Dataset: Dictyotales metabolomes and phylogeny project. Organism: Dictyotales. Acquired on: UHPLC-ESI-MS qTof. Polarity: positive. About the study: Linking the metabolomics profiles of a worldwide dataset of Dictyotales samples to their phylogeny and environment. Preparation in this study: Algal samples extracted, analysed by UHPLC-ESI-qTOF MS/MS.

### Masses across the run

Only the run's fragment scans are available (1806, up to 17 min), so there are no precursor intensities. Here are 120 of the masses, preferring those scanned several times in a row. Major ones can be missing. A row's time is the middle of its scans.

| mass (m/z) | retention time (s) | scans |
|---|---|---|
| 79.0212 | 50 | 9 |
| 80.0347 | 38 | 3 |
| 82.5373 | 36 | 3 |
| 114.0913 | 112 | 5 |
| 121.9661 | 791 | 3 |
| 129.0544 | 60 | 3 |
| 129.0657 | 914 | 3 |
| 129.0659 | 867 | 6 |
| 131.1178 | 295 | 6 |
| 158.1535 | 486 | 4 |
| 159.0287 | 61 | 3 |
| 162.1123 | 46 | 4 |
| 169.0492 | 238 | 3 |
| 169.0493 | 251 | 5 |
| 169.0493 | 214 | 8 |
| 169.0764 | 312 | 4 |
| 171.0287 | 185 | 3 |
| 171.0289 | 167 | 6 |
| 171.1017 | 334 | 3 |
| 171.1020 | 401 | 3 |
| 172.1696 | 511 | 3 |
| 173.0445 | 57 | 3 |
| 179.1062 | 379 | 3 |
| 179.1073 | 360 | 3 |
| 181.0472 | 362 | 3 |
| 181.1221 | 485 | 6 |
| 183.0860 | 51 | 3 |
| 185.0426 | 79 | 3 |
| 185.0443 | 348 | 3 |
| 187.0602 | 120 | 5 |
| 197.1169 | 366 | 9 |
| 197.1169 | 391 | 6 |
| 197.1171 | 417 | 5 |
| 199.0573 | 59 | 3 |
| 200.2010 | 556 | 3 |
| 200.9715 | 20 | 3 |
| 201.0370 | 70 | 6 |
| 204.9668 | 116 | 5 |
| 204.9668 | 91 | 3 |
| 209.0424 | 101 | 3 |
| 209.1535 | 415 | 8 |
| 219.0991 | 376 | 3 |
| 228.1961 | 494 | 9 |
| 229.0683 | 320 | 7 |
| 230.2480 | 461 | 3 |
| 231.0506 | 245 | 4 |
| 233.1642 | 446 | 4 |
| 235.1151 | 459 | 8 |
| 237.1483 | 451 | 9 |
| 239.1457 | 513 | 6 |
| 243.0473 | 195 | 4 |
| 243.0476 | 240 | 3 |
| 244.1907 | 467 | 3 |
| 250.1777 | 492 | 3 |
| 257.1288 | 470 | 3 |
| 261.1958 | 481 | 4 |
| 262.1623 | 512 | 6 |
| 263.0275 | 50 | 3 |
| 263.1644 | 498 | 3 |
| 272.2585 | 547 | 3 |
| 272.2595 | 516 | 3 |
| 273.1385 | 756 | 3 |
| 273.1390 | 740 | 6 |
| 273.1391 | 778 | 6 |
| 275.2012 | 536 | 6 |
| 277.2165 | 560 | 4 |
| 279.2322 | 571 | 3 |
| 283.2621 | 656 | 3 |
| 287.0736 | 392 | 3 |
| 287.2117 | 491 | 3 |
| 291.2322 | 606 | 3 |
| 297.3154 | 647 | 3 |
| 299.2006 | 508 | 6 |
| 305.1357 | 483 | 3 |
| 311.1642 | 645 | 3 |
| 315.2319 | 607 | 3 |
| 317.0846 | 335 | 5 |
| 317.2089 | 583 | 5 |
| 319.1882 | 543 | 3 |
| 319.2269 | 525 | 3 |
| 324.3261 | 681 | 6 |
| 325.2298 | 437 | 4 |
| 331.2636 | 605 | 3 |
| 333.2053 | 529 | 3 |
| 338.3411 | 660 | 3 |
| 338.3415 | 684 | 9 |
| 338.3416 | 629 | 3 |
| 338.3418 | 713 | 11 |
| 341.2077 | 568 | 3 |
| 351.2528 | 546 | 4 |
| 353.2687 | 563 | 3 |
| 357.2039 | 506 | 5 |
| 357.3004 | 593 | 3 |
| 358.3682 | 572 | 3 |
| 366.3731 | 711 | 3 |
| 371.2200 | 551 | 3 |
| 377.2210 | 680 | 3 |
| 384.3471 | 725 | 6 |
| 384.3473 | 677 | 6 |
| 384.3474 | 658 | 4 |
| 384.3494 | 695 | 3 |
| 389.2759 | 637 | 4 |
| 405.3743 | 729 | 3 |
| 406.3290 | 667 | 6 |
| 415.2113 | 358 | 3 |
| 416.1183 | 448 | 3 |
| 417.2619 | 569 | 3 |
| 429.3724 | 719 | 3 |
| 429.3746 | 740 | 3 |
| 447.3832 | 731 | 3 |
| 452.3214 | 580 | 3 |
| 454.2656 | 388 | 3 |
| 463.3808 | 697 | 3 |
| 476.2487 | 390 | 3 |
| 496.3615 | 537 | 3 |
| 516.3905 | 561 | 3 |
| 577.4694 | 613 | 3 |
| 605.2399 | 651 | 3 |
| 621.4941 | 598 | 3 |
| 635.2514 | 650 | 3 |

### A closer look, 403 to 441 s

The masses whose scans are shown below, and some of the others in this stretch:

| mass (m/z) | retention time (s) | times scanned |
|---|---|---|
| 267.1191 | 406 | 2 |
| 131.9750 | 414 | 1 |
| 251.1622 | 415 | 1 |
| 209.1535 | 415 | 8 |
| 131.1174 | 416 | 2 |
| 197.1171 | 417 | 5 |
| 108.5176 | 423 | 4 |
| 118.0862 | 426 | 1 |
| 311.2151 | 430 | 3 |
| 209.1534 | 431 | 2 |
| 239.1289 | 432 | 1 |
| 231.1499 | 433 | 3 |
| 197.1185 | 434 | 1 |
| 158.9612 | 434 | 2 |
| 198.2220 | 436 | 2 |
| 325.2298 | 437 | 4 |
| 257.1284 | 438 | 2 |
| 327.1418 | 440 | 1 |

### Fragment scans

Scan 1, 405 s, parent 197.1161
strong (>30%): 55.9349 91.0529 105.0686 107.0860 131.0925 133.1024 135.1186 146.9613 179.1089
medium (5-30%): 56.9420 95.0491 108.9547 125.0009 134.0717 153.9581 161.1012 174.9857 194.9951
Best ion formula, uncertain: C11H17O3+. A better scan would help confirm this. Much of the strong signal is not assigned to this ion.

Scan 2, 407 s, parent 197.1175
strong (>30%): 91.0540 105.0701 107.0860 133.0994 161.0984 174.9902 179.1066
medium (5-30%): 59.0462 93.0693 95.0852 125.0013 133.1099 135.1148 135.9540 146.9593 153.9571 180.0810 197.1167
Mass differences fit H2O to 179.1066. Ranked ion formulas (unconfirmed): C11H17O3+, score 0.77. The first would be C11H16O3 as [M+H]+. Assuming C11H17O3+: fragments: 179.1066 C11H15O2+, 107.0860 C8H11+, 105.0701 C8H9+, 91.0540 C7H7+. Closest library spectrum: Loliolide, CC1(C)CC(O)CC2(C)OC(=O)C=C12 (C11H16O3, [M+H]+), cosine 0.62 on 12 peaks; too weak to name it.

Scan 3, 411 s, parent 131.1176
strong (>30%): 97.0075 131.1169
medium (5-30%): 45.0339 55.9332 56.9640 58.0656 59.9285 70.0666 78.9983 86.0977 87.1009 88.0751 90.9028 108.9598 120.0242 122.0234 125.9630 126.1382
Fragments: 88.0751 C4H10NO+, 58.0656 C3H8N+, 45.0339 C2H5O+. C6H15N2O+; most likely C6H14N2O as [M+H]+. No structure assigned. Much of the strong signal is not assigned to this ion.

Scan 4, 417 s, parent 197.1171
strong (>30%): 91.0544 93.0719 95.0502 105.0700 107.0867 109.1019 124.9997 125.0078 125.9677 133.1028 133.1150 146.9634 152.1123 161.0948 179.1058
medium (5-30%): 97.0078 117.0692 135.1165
Mass differences fit H2O to 179.1058. Fragments with one fitting formula: 135.1165 C10H15+, 109.1019 C8H13+, 105.0700 C8H9+, 91.0544 C7H7+. Commonly read as 91.0544 (benzyl or tropylium), though other structures fit.

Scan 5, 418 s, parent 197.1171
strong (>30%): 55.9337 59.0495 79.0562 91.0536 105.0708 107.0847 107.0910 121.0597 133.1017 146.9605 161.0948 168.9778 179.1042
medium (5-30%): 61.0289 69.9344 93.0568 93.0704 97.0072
Mass differences fit CH2O2 + H2O to 133.1017. Assigned product ions: 133.1017 C10H13+, 107.0847 C8H11+, 105.0708 C8H9+, 91.0536 C7H7+. The ion is C11H17O3+. Much of the strong signal is not assigned to this ion.

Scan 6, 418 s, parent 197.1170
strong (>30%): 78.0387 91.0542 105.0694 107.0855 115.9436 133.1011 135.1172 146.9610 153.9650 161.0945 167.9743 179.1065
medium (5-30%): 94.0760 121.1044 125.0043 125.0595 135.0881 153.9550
Mass differences fit H2O to 179.1065, CH2O2 + H2O to 133.1011. Peaks explained: 179.1065 C11H15O2+, 133.1011 C10H13+. [M+H]+ of C11H16O3; best candidate, uncertain: Loliolide, CC1(C)CC(O)CC2(C)OC(=O)C=C12.

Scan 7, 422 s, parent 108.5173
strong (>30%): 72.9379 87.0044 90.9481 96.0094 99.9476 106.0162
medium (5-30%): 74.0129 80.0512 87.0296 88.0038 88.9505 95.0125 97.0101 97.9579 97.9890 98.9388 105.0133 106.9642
No annotation.

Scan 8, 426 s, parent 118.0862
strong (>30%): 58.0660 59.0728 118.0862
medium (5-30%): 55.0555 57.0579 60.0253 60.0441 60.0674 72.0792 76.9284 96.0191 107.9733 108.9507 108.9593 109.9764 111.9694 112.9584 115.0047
Mass differences fit C2H4O2 to 58.0660. Assigned product ions: 60.0441 C2H6NO+, 58.0660 C3H8N+. The ion is C5H12NO2+.

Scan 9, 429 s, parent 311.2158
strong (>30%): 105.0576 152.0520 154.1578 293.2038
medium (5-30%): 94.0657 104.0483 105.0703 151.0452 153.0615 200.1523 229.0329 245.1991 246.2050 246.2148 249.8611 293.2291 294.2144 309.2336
Fragments with one fitting formula: 105.0703 C8H9+, 94.0657 C6H8N+.

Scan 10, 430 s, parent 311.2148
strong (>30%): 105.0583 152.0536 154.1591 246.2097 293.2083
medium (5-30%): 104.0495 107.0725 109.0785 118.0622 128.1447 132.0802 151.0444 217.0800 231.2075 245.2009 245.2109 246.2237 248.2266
Fragments with one fitting formula: 154.1591 C10H20N+, 104.0495 C7H6N+.

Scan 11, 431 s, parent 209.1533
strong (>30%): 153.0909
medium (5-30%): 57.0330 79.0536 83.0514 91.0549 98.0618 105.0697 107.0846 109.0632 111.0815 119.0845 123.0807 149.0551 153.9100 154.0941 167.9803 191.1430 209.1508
Fragments: 191.1430 C13H19O+, 153.0909 C9H13O2+, 123.0807 C8H11O+, 105.0697 C8H9+. The ion is C13H21O2+.

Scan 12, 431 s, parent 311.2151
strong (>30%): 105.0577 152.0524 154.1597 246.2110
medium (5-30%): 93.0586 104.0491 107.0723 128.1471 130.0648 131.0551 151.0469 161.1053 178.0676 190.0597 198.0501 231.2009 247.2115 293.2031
Fragments with one fitting formula: 154.1597 C10H20N+, 104.0491 C7H6N+. Ranked ion formulas (unconfirmed): C17H31N2OS+, score 0.24.

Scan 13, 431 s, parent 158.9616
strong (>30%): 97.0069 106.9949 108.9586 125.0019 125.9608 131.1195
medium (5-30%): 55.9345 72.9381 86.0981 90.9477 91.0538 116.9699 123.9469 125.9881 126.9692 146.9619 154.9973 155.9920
Likely salt cluster ion.

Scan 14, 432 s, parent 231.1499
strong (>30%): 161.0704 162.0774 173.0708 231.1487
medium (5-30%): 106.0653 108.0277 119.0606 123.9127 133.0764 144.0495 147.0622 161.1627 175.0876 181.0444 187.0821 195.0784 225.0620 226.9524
Mass differences fit C4H8 to 175.0876. Fragments with one fitting formula: 106.0653 C7H8N+.

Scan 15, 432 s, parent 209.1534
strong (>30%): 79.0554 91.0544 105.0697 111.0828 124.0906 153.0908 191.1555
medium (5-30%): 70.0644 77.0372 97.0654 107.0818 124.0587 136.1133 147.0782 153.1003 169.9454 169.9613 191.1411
Mass differences fit C4H8 to 153.0908. Fragments with one fitting formula: 105.0697 C8H9+, 97.0654 C6H9O+, 91.0544 C7H7+. Commonly read as 91.0544 (benzyl or tropylium), though other structures fit.

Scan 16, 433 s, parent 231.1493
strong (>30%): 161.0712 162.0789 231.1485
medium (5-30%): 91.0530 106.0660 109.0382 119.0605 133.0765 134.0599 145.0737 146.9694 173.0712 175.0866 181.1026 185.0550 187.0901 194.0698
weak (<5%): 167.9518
Best ion formula, uncertain: C14H19N2O+.

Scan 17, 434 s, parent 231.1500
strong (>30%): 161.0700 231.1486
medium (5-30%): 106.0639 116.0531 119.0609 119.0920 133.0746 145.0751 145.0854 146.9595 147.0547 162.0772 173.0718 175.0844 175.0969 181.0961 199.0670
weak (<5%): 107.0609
Ranked ion formulas (unconfirmed): C14H19N2O+, score 0.19.

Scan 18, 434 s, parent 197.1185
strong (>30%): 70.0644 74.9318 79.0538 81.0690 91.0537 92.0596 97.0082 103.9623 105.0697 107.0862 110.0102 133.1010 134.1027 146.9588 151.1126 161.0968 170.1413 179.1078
Mass differences fit H2O to 179.1078, 2 H2O to 161.0968, CH2O2 to 151.1126. Fragments with one fitting formula: 133.1010 C10H13+, 107.0862 C8H11+, 105.0697 C8H9+, 91.0537 C7H7+, 79.0538 C6H7+. Commonly read as 91.0537 (benzyl or tropylium), though other structures fit.

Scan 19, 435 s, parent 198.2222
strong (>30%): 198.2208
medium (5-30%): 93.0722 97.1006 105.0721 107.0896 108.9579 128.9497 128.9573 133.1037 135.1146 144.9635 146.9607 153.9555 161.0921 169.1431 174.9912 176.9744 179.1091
Best ion formula, uncertain: C13H28N+. The call may need more than this one scan.

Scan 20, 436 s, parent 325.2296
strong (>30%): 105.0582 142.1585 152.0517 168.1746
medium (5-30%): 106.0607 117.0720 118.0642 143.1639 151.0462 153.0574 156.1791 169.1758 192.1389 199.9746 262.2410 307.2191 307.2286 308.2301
Mass differences fit H2O to 307.2191. Fragments with one fitting formula: 168.1746 C11H22N+, 142.1585 C9H20N+. Ranked ion formulas (unconfirmed): C18H33N2OS+, score 0.31.

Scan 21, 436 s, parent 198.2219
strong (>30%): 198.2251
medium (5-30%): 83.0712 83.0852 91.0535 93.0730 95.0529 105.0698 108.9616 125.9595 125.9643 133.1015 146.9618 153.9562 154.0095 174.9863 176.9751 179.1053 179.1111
Fragments with one fitting formula: 83.0852 C6H11+.

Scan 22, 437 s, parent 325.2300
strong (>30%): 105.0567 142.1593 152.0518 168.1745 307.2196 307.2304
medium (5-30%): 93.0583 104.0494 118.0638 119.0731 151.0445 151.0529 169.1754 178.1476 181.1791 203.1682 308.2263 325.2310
Mass differences fit H2O to 307.2196. Fragments with one fitting formula: 168.1745 C11H22N+, 142.1593 C9H20N+, 104.0494 C7H6N+. Ranked ion formulas (unconfirmed): C18H33N2OS+, score 0.29.

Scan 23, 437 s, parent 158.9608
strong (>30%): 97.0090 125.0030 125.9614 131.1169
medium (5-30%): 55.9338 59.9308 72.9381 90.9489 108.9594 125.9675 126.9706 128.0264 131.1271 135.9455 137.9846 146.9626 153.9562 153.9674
Likely inorganic or metal-containing ion. A better scan would help confirm this.

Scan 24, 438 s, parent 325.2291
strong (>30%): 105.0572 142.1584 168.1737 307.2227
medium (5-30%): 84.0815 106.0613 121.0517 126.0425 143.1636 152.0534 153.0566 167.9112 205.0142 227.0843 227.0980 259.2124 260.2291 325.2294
Fragments with one fitting formula: 168.1737 C11H22N+, 142.1584 C9H20N+, 84.0815 C5H10N+.

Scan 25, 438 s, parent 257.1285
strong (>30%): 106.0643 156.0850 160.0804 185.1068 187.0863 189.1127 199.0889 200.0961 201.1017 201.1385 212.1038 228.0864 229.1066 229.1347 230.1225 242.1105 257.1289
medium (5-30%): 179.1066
Mass differences fit CO to 229.1347. Peaks explained: 229.1347 C14H17N2O+, 185.1068 C12H13N2+. Best ion formula, uncertain: C15H17N2O2+. Much of the strong signal is not assigned to this ion.

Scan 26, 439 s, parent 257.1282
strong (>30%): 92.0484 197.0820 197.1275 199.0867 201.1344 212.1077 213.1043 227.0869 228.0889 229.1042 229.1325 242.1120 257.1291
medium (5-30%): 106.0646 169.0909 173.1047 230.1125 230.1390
Mass differences fit CO to 229.1325, CH3NO to 212.1077. Fragments: 229.1325 C14H17N2O+, 199.0867 C12H11N2O+. Best ion formula, uncertain: C15H17N2O2+.

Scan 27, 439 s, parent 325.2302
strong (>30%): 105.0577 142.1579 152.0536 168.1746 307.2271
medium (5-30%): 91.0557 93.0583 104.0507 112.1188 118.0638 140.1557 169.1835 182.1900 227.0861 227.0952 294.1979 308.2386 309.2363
Fragments with one fitting formula: 168.1746 C11H22N+, 142.1579 C9H20N+.

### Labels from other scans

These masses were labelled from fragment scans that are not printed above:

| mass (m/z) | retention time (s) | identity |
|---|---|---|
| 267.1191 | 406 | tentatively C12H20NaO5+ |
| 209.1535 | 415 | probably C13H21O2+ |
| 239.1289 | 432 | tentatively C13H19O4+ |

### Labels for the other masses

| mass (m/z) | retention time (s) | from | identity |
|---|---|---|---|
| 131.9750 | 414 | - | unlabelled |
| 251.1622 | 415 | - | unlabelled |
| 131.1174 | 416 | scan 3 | probably C6H14N2O [M+H]+ (the spectrum may be mixed) |
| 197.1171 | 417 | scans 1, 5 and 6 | tentatively Loliolide, C11H16O3 [M+H]+ |
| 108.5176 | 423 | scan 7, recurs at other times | unlabelled (perhaps background, or a peak's tail) |
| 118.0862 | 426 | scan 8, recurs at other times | probably C5H12NO2+ (perhaps background, or a peak's tail) |
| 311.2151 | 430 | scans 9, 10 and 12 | unlabelled |
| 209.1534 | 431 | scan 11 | C13H21O2+ |
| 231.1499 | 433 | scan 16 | tentatively C14H19N2O+ |
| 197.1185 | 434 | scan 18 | unlabelled |
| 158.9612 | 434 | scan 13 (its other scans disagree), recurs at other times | probably a salt cluster ion (perhaps background, or a peak's tail) |
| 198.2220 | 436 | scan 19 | tentatively C13H28N+ |
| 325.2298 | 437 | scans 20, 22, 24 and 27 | unlabelled |
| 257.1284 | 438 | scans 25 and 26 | tentatively C15H17N2O2+ (the spectrum may be mixed) |
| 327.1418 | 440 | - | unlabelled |